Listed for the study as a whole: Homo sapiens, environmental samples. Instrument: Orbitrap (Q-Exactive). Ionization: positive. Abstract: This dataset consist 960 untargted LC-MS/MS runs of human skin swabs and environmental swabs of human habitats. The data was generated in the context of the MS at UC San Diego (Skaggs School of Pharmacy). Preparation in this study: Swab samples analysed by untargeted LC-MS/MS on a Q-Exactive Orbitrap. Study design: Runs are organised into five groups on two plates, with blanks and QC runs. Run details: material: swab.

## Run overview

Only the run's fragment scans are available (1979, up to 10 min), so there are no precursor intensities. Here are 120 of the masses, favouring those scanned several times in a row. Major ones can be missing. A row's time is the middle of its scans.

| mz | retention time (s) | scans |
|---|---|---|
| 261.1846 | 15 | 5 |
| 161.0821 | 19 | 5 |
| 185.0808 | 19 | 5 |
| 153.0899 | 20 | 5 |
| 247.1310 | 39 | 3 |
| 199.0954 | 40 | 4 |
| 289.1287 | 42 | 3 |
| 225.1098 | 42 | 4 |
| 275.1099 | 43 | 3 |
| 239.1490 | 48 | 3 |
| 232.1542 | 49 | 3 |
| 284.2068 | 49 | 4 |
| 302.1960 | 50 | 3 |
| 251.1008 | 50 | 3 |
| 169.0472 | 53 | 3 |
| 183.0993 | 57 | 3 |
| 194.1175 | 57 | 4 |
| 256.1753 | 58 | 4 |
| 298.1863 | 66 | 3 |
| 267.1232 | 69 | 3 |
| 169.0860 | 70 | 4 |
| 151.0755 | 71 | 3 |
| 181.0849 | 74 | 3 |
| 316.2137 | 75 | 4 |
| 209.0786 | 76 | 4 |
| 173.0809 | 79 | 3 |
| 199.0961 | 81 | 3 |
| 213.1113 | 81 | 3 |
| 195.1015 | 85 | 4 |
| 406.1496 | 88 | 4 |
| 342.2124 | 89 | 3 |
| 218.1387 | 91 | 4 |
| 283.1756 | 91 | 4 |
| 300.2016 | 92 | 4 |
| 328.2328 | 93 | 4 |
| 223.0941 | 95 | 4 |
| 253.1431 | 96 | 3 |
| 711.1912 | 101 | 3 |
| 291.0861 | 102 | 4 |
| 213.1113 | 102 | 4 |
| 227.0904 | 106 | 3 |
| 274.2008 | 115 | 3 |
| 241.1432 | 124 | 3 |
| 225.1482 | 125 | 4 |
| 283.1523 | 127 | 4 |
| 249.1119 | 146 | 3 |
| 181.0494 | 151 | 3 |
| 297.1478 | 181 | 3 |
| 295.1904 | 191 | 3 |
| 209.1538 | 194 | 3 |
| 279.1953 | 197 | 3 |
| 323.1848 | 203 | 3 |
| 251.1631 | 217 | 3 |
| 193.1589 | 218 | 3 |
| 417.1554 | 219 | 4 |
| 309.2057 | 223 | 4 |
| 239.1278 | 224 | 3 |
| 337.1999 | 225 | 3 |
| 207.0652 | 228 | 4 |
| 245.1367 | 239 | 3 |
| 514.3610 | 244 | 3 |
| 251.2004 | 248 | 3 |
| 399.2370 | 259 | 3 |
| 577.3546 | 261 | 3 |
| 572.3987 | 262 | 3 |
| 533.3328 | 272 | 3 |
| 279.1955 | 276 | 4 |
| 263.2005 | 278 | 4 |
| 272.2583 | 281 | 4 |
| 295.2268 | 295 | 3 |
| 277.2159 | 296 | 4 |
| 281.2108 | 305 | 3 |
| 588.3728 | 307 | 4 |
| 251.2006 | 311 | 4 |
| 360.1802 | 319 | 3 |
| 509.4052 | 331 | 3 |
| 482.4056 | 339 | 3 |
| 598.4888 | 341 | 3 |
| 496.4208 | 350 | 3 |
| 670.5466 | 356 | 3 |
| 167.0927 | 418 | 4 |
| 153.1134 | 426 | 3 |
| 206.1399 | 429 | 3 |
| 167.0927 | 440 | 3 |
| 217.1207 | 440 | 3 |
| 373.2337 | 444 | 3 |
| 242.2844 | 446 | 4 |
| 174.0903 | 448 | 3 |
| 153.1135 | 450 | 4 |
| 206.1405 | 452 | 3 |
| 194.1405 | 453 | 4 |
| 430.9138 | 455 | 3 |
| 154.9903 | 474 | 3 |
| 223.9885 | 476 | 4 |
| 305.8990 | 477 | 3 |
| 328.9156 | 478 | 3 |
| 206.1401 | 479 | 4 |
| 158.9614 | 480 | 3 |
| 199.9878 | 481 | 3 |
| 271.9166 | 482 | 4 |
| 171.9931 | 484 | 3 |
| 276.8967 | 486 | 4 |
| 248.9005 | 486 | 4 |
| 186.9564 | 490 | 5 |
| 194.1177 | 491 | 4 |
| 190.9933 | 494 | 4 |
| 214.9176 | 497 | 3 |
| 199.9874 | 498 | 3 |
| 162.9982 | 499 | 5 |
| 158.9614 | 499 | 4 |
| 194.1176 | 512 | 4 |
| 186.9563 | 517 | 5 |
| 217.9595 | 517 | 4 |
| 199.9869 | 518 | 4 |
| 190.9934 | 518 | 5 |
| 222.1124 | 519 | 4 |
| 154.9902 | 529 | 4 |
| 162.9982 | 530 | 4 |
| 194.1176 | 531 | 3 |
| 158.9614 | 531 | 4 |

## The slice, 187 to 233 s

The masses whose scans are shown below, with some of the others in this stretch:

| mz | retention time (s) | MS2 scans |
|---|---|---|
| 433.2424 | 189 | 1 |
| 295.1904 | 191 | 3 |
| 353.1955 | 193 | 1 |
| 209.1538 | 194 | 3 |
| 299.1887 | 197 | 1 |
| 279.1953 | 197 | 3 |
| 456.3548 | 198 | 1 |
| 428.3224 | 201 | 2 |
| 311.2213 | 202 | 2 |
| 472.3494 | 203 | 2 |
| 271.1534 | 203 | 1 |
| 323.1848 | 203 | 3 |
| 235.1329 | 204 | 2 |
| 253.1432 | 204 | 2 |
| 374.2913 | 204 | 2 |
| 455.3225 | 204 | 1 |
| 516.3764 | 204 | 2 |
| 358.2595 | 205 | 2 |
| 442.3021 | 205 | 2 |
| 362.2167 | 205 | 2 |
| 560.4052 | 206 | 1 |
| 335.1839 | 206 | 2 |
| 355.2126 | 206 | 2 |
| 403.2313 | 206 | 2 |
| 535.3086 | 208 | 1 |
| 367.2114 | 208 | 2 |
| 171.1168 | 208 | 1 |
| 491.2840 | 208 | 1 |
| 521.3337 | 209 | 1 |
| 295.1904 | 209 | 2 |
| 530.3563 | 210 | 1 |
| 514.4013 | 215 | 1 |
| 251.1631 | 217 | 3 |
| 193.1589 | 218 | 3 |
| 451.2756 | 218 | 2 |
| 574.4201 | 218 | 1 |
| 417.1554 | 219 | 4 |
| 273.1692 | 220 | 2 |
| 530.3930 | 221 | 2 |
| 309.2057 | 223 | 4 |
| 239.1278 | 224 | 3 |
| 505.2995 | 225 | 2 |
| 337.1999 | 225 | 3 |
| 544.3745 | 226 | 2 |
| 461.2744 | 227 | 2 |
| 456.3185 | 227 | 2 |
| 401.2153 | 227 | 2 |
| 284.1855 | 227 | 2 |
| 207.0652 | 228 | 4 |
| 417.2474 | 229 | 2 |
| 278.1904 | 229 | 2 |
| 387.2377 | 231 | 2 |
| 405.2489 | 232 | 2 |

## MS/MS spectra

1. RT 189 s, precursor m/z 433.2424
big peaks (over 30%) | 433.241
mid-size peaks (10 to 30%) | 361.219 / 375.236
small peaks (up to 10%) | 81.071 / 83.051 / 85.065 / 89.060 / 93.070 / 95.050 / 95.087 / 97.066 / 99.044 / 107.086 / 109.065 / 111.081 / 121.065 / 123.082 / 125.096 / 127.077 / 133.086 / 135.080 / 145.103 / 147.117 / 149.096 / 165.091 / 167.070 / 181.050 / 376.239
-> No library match. Formula: undetermined. Low-mass fragments fit 149.096 C10H13O+, 147.117 C11H15+, 135.080 C9H11O+, 133.086 C6H13O3+, 121.065 C8H9O+, 111.081 C7H11O+, 109.065 C7H9O+, 107.086 C8H11+, 99.044 C5H7O2+, 95.050 C6H7O+, 93.070 C7H9+, 89.060 C4H9O2+, 85.065 C5H9O+, 81.071 C6H9+.

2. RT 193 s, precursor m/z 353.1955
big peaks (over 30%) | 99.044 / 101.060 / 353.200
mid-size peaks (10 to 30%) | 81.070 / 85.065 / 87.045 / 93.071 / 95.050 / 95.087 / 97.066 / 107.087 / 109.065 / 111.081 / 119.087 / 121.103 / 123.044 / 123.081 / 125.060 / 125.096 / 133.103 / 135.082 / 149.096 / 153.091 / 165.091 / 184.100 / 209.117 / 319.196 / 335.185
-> Best ion formula, uncertain: C19H29O6+. Estimated probability 0.83.
Peak assignments:
  m/z 81.070 C6H9+
  m/z 85.065 C5H9O+
  m/z 87.045 C4H7O2+
  m/z 95.050 C6H7O+
  m/z 99.044 C5H7O2+
  m/z 101.060 C5H9O2+
  m/z 109.065 C7H9O+
  m/z 111.081 C7H11O+
  m/z 123.044 C7H7O2+
  m/z 125.060 C7H9O2+
  m/z 149.096 C10H13O+
  m/z 153.091 C9H13O2+
  m/z 165.091 C10H13O2+
  m/z 209.117 C12H17O3+
  m/z 335.185 C19H27O5+ loss of H2O
  m/z 353.200 C19H29O6+ precursor

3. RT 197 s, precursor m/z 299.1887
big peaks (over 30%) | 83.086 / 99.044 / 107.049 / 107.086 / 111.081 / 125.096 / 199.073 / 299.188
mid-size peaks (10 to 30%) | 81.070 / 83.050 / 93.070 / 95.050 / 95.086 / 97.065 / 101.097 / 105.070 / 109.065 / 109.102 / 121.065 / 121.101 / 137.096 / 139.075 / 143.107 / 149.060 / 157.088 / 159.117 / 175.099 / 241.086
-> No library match. Formula: undetermined. Low-mass fragments fit 137.096 C9H13O+, 121.101 C9H13+, 121.065 C8H9O+, 111.081 C7H11O+, 109.102 C8H13+, 109.065 C7H9O+, 107.086 C8H11+, 107.049 C7H7O+, 105.070 C8H9+, 101.097 C6H13O+, 99.044 C5H7O2+, 97.065 C6H9O+, 95.086 C7H11+, 95.050 C6H7O+, 93.070 C7H9+, 83.086 C6H11+, 83.050 C5H7O+, 81.070 C6H9+.

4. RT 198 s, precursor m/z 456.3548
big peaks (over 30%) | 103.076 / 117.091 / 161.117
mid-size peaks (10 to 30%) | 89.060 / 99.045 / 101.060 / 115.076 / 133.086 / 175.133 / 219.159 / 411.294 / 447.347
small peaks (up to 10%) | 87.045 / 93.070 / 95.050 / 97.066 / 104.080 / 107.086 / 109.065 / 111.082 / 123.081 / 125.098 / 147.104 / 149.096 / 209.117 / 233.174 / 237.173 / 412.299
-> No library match. Formula: undetermined. Low-mass fragments fit 161.117 C8H17O3+, 149.096 C10H13O+, 133.086 C6H13O3+, 117.091 C6H13O2+, 115.076 C6H11O2+, 109.065 C7H9O+, 107.086 C8H11+, 103.076 C5H11O2+, 101.060 C5H9O2+, 99.045 C5H7O2+, 95.050 C6H7O+, 93.070 C7H9+, 89.060 C4H9O2+, 87.045 C4H7O2+.

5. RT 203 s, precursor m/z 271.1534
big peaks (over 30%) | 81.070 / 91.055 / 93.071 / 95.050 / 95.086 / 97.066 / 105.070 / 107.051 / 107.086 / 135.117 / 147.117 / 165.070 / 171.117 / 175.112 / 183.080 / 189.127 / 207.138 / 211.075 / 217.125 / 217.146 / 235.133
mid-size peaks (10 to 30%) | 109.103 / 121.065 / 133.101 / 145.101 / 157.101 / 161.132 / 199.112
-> Likely formula C14H22O5 ([M+H]+, ion C14H23O5+). Estimated probability 0.90.
Peak assignments:
  m/z 81.070 C6H9+
  m/z 91.055 C7H7+
  m/z 95.050 C6H7O+
  m/z 95.086 C7H11+
  m/z 105.070 C8H9+
  m/z 107.086 C8H11+
  m/z 121.065 C8H9O+
  m/z 133.101 C10H13+
  m/z 135.117 C10H15+
  m/z 145.101 C11H13+
  m/z 147.117 C11H15+
  m/z 157.101 C12H13+
  m/z 161.132 C12H17+
  m/z 171.117 C13H15+
  m/z 175.112 C12H15O+
  m/z 183.080 C13H11O+
  m/z 189.127 C13H17O+
  m/z 199.112 C14H15O+
  m/z 207.138 C13H19O2+ loss of CH2O2 + H2O
  m/z 235.133 C14H19O3+ loss of 2 H2O

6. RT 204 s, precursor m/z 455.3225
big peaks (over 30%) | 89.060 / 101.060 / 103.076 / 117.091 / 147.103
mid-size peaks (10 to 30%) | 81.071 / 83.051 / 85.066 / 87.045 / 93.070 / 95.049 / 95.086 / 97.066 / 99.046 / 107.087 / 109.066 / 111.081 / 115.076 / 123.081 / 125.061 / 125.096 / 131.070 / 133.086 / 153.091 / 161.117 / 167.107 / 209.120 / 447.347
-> Best ion formula, uncertain: C22H47O9+. Another ion of the same compound would help confirm this. Estimated probability 0.62.
Peak assignments:
  m/z 87.045 C4H7O2+
  m/z 89.060 C4H9O2+
  m/z 93.070 C7H9+
  m/z 95.049 C6H7O+
  m/z 95.086 C7H11+
  m/z 101.060 C5H9O2+
  m/z 103.076 C5H11O2+
  m/z 111.081 C7H11O+
  m/z 115.076 C6H11O2+
  m/z 117.091 C6H13O2+
  m/z 131.070 C6H11O3+
  m/z 133.086 C6H13O3+
  m/z 153.091 C9H13O2+
  m/z 161.117 C8H17O3+
  m/z 167.107 C10H15O2+

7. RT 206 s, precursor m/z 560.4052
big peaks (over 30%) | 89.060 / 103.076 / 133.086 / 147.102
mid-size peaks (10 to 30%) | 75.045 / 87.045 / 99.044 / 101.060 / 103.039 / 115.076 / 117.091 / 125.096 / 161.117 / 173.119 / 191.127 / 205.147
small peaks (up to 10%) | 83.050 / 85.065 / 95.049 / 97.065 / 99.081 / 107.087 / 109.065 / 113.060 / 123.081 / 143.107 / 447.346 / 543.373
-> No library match. Tentative formulas, best first: C30H59NO6P+, score 0.15. Low-mass fragments fit 161.117 C8H17O3+, 147.102 C7H15O3+, 143.107 C8H15O2+, 133.086 C6H13O3+, 117.091 C6H13O2+, 115.076 C6H11O2+, 113.060 C6H9O2+, 109.065 C7H9O+, 103.076 C5H11O2+, 103.039 C4H7O3+, 101.060 C5H9O2+, 99.081 C6H11O+, 99.044 C5H7O2+, 97.065 C6H9O+, 95.049 C6H7O+, 89.060 C4H9O2+, 87.045 C4H7O2+, 85.065 C5H9O+, 83.050 C5H7O+, 75.045 C3H7O2+.

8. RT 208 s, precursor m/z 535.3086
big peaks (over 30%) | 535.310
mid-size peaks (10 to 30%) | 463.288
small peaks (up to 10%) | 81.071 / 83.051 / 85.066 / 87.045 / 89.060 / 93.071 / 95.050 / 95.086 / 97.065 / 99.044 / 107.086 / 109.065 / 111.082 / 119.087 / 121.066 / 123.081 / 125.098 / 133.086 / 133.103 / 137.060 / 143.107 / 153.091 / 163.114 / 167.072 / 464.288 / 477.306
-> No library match. Formula: undetermined. Low-mass fragments fit 143.107 C8H15O2+, 133.086 C6H13O3+, 109.065 C7H9O+, 107.086 C8H11+, 99.044 C5H7O2+, 97.065 C6H9O+, 95.086 C7H11+, 95.050 C6H7O+, 89.060 C4H9O2+.

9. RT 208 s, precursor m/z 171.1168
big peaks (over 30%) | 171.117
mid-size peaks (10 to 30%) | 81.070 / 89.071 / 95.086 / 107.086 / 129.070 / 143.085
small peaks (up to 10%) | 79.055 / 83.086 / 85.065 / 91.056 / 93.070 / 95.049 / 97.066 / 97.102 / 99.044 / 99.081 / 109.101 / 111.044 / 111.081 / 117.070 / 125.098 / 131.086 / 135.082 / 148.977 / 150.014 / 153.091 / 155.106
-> Best ion formula, uncertain: C13H15+.

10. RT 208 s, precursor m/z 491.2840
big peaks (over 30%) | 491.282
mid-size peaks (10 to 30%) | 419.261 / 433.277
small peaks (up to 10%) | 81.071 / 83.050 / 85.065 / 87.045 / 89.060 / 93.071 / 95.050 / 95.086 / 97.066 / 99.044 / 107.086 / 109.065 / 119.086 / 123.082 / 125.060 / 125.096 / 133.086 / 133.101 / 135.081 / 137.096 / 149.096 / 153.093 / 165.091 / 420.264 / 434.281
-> Likely formula C22H44O10 ([M+Na]+, ion C22H44NaO10+). Another ion of the same compound would help confirm this. Estimated probability 0.72.
Peak assignments:
  m/z 81.071 C6H9+
  m/z 83.050 C5H7O+
  m/z 85.065 C5H9O+
  m/z 89.060 C4H9O2+
  m/z 95.050 C6H7O+
  m/z 95.086 C7H11+
  m/z 99.044 C5H7O2+
  m/z 107.086 C8H11+
  m/z 109.065 C7H9O+
  m/z 119.086 C9H11+
  m/z 125.060 C7H9O2+
  m/z 133.086 C6H13O3+
  m/z 133.101 C10H13+
  m/z 135.081 C9H11O+
  m/z 137.096 C9H13O+
  m/z 149.096 C10H13O+
  m/z 165.091 C10H13O2+
  m/z 419.261 C19H40NaO8+ loss of C3H4O2
  m/z 433.277 C20H42NaO8+ loss of C2H2O2
  m/z 491.282 C22H44NaO10+ precursor

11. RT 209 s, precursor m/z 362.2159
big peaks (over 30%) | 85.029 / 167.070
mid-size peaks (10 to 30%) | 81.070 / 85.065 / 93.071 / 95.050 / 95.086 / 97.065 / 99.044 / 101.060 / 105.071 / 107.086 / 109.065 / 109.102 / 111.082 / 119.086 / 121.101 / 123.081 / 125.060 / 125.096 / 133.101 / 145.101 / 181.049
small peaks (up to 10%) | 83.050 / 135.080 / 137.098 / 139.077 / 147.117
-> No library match. Tentative formulas, best first: C17H32NO7+, score 0.15. Low-mass fragments fit 147.117 C11H15+, 145.101 C11H13+, 135.080 C9H11O+, 133.101 C10H13+, 125.060 C7H9O2+, 121.101 C9H13+, 119.086 C9H11+, 109.102 C8H13+, 109.065 C7H9O+, 107.086 C8H11+, 101.060 C5H9O2+, 99.044 C5H7O2+, 97.065 C6H9O+, 95.086 C7H11+, 95.050 C6H7O+, 85.065 C5H9O+, 85.029 C4H5O2+, 83.050 C5H7O+, 81.070 C6H9+.

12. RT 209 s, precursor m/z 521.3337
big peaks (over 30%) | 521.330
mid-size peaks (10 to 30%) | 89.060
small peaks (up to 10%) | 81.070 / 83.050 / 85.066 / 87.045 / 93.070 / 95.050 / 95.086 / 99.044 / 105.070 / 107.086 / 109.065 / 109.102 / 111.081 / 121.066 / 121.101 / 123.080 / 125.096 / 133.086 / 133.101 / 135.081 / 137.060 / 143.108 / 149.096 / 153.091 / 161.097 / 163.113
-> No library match. Tentative formulas, best first: C26H49O10+, score 0.21. Low-mass fragments fit 163.113 C11H15O+, 149.096 C10H13O+, 135.081 C9H11O+, 133.101 C10H13+, 133.086 C6H13O3+, 121.101 C9H13+, 111.081 C7H11O+, 109.102 C8H13+, 109.065 C7H9O+, 107.086 C8H11+, 105.070 C8H9+, 99.044 C5H7O2+, 95.086 C7H11+, 95.050 C6H7O+, 93.070 C7H9+, 89.060 C4H9O2+, 87.045 C4H7O2+, 81.070 C6H9+.

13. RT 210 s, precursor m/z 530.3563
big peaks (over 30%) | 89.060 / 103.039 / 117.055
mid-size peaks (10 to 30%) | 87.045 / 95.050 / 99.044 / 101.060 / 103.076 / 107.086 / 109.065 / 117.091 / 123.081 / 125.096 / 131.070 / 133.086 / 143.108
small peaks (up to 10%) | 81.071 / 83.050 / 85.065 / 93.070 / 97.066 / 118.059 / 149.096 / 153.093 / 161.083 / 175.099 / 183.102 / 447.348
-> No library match. Formula: undetermined. Low-mass fragments fit 149.096 C10H13O+, 133.086 C6H13O3+, 131.070 C6H11O3+, 117.091 C6H13O2+, 117.055 C5H9O3+, 109.065 C7H9O+, 107.086 C8H11+, 103.076 C5H11O2+, 103.039 C4H7O3+, 101.060 C5H9O2+, 99.044 C5H7O2+, 95.050 C6H7O+, 93.070 C7H9+, 89.060 C4H9O2+, 87.045 C4H7O2+, 85.065 C5H9O+, 83.050 C5H7O+, 81.071 C6H9+.

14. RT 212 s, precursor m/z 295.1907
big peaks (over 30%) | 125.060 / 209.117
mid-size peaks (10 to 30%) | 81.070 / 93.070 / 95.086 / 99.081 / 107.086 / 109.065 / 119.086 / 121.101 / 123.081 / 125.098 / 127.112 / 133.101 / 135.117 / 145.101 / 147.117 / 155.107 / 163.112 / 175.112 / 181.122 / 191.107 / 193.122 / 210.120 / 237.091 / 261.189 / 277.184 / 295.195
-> The ion is C17H27O4+. Estimated probability 1.00.
Peak assignments:
  m/z 81.070 C6H9+
  m/z 93.070 C7H9+
  m/z 95.086 C7H11+
  m/z 99.081 C6H11O+
  m/z 107.086 C8H11+
  m/z 109.065 C7H9O+
  m/z 119.086 C9H11+
  m/z 121.101 C9H13+
  m/z 125.060 C7H9O2+
  m/z 127.112 C8H15O+
  m/z 133.101 C10H13+
  m/z 135.117 C10H15+
  m/z 145.101 C11H13+
  m/z 147.117 C11H15+
  m/z 155.107 C9H15O2+
  m/z 163.112 C11H15O+
  m/z 175.112 C12H15O+
  m/z 181.122 C11H17O2+
  m/z 191.107 C12H15O2+
  m/z 193.122 C12H17O2+
  m/z 209.117 C12H17O3+ loss of C5H10O

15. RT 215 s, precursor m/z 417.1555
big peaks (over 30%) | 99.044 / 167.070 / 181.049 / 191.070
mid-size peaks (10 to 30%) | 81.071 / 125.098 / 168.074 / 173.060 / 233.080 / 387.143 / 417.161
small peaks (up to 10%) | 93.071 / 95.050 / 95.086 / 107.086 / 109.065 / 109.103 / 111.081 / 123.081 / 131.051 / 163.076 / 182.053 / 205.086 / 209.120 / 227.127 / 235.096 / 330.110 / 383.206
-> The ion is C22H25O8+. Estimated probability 0.96.
Peak assignments:
  m/z 95.050 C6H7O+
  m/z 95.086 C7H11+
  m/z 99.044 C5H7O2+
  m/z 107.086 C8H11+
  m/z 109.065 C7H9O+
  m/z 111.081 C7H11O+
  m/z 163.076 C10H11O2+
  m/z 167.070 C9H11O3+
  m/z 173.060 C11H9O2+
  m/z 181.049 C9H9O4+
  m/z 191.070 C11H11O3+
  m/z 205.086 C12H13O3+
  m/z 227.127 C12H19O4+
  m/z 233.080 C13H13O4+
  m/z 235.096 C13H15O4+
  m/z 387.143 C21H23O7+ loss of CH2O

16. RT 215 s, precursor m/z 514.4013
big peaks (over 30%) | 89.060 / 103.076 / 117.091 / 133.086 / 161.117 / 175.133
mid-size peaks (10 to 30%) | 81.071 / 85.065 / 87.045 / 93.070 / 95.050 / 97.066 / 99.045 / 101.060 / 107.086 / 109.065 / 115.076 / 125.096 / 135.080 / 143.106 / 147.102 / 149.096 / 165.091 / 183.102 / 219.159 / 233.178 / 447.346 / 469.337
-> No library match. Formula: undetermined. Low-mass fragments fit 161.117 C8H17O3+, 149.096 C10H13O+, 147.102 C7H15O3+, 135.080 C9H11O+, 133.086 C6H13O3+, 117.091 C6H13O2+, 115.076 C6H11O2+, 109.065 C7H9O+, 107.086 C8H11+, 103.076 C5H11O2+, 101.060 C5H9O2+, 99.045 C5H7O2+, 95.050 C6H7O+, 93.070 C7H9+, 89.060 C4H9O2+, 87.045 C4H7O2+, 85.065 C5H9O+, 81.071 C6H9+.

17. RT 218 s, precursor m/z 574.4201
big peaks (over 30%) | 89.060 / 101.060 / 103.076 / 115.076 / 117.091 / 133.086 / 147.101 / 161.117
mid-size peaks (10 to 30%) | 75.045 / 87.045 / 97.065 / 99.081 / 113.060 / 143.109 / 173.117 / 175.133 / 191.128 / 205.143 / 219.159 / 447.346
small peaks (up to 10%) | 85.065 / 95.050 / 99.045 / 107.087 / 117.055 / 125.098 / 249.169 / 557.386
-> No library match. Formula: undetermined. Low-mass fragments fit 161.117 C8H17O3+, 147.101 C7H15O3+, 133.086 C6H13O3+, 117.091 C6H13O2+, 117.055 C5H9O3+, 115.076 C6H11O2+, 113.060 C6H9O2+, 103.076 C5H11O2+, 101.060 C5H9O2+, 99.081 C6H11O+, 99.045 C5H7O2+, 97.065 C6H9O+, 95.050 C6H7O+, 89.060 C4H9O2+, 87.045 C4H7O2+, 85.065 C5H9O+, 75.045 C3H7O2+.

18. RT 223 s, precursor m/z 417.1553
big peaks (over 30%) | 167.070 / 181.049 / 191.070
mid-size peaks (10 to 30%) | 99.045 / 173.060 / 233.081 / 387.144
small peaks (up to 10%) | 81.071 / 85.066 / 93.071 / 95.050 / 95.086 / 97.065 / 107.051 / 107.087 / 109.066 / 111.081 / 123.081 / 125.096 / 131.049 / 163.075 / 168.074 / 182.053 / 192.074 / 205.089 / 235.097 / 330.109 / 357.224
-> The ion is C22H25O8+. Estimated probability 0.96.
Peak assignments:
  m/z 81.071 C6H9+
  m/z 95.050 C6H7O+
  m/z 95.086 C7H11+
  m/z 97.065 C6H9O+
  m/z 99.045 C5H7O2+
  m/z 111.081 C7H11O+
  m/z 131.049 C9H7O+
  m/z 163.075 C10H11O2+
  m/z 167.070 C9H11O3+
  m/z 173.060 C11H9O2+
  m/z 181.049 C9H9O4+
  m/z 191.070 C11H11O3+
  m/z 233.081 C13H13O4+
  m/z 235.097 C13H15O4+
  m/z 387.144 C21H23O7+ loss of CH2O

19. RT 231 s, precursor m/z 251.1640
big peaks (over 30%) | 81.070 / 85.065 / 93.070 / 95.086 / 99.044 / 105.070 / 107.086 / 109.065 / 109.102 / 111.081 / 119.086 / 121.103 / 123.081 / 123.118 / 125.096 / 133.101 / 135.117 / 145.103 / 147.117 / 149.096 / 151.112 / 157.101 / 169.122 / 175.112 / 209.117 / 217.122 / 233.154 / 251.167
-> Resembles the [M+H-2H2O]+ spectrum of 5-hydroxyculmorin (CC1(C)C(O)CCC2(C)C3C(O)CC2(C)C(O)C31, m/z 219.1743); the precursor differs by +O2. 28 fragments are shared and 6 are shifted. Ion formula C15H23O3+. Treat the relationship as a lead only.
Peak assignments:
  m/z 81.070 C6H9+
  m/z 85.065 C5H9O+
  m/z 93.070 C7H9+
  m/z 95.086 C7H11+
  m/z 99.044 C5H7O2+
  m/z 105.070 C8H9+
  m/z 107.086 C8H11+
  m/z 109.065 C7H9O+
  m/z 109.102 C8H13+
  m/z 111.081 C7H11O+
  m/z 119.086 C9H11+
  m/z 133.101 C10H13+
  m/z 135.117 C10H15+
  m/z 147.117 C11H15+
  m/z 149.096 C10H13O+
  m/z 169.122 C10H17O2+ loss of C5H6O
  m/z 209.117 C12H17O3+ loss of C3H6
  m/z 233.154 C15H21O2+ loss of H2O
  m/z 251.167 C15H23O3+ precursor

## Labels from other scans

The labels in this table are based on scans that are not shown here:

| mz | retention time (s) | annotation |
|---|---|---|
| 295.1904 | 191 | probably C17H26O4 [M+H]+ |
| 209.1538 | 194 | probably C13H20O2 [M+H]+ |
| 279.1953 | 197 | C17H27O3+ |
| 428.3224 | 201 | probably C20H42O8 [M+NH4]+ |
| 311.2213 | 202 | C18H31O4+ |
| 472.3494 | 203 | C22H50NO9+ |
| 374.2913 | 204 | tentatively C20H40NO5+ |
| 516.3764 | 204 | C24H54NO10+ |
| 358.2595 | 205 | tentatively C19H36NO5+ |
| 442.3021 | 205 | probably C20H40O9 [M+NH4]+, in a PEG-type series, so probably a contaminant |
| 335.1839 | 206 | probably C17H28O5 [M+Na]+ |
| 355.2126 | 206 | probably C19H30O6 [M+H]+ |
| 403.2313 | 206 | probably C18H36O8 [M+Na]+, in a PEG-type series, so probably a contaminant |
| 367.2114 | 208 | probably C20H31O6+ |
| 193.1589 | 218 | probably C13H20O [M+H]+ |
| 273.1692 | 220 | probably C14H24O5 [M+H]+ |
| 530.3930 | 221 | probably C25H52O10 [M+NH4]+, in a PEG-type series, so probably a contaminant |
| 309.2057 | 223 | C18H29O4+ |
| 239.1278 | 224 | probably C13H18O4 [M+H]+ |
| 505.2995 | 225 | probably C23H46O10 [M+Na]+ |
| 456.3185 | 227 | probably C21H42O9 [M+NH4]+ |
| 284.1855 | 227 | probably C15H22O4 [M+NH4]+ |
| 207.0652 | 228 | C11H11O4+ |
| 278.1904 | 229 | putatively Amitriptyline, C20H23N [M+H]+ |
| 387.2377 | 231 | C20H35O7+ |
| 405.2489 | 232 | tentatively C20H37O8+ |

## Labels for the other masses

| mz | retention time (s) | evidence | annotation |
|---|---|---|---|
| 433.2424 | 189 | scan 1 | unassigned |
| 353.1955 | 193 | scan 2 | tentatively C19H29O6+ |
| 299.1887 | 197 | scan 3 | unassigned |
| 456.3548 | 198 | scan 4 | unassigned |
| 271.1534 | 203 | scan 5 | probably C14H22O5 [M+H]+, in a PEG-type series, so probably a contaminant |
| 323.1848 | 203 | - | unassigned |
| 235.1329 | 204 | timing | probably [M+H-2H2O]+ of the molecule that gives 271.1534 (C14H22O5), in a PEG-type series, so probably a contaminant |
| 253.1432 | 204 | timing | probably [M+H-H2O]+ of the molecule that gives 271.1534 (C14H22O5), in a PEG-type series, so probably a contaminant |
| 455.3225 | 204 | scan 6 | tentatively C22H47O9+ |
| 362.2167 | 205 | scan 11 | unassigned |
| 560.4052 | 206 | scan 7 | unassigned |
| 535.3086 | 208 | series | likely a PEG-type polymer or detergent, in a series 44.026 Da apart in neutral mass |
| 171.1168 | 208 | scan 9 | tentatively C13H15+ |
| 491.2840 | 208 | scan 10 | probably C22H44O10 [M+Na]+, in a PEG-type series, so probably a contaminant |
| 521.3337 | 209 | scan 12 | unassigned |
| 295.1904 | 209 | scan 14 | C17H27O4+ |
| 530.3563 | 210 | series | likely a PEG-type polymer or detergent, in a series 44.026 Da apart in neutral mass |
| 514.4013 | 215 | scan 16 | unassigned |
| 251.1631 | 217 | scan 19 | C15H23O3+ |
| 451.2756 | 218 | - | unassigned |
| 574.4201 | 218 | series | likely a PEG-type polymer or detergent, in a series 44.026 Da apart in neutral mass |
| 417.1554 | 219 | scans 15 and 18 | C22H25O8+ |
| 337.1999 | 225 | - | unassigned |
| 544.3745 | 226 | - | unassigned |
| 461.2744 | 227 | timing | probably [M+Na]+ of the molecule that gives 456.3185 (C21H42O9) |
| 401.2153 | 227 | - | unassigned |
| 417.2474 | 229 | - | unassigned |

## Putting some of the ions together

- At 203 s, 3 masses probably come from one molecule, C14H22O5, in a PEG-type series, so probably a contaminant: 271.1534 [M+H]+, 253.1432 [M+H-H2O]+ and 235.1329 [M+H-2H2O]+.
- At 227 s, 2 masses probably come from one molecule, C21H42O9: 456.3185 [M+NH4]+ and 461.2744 [M+Na]+.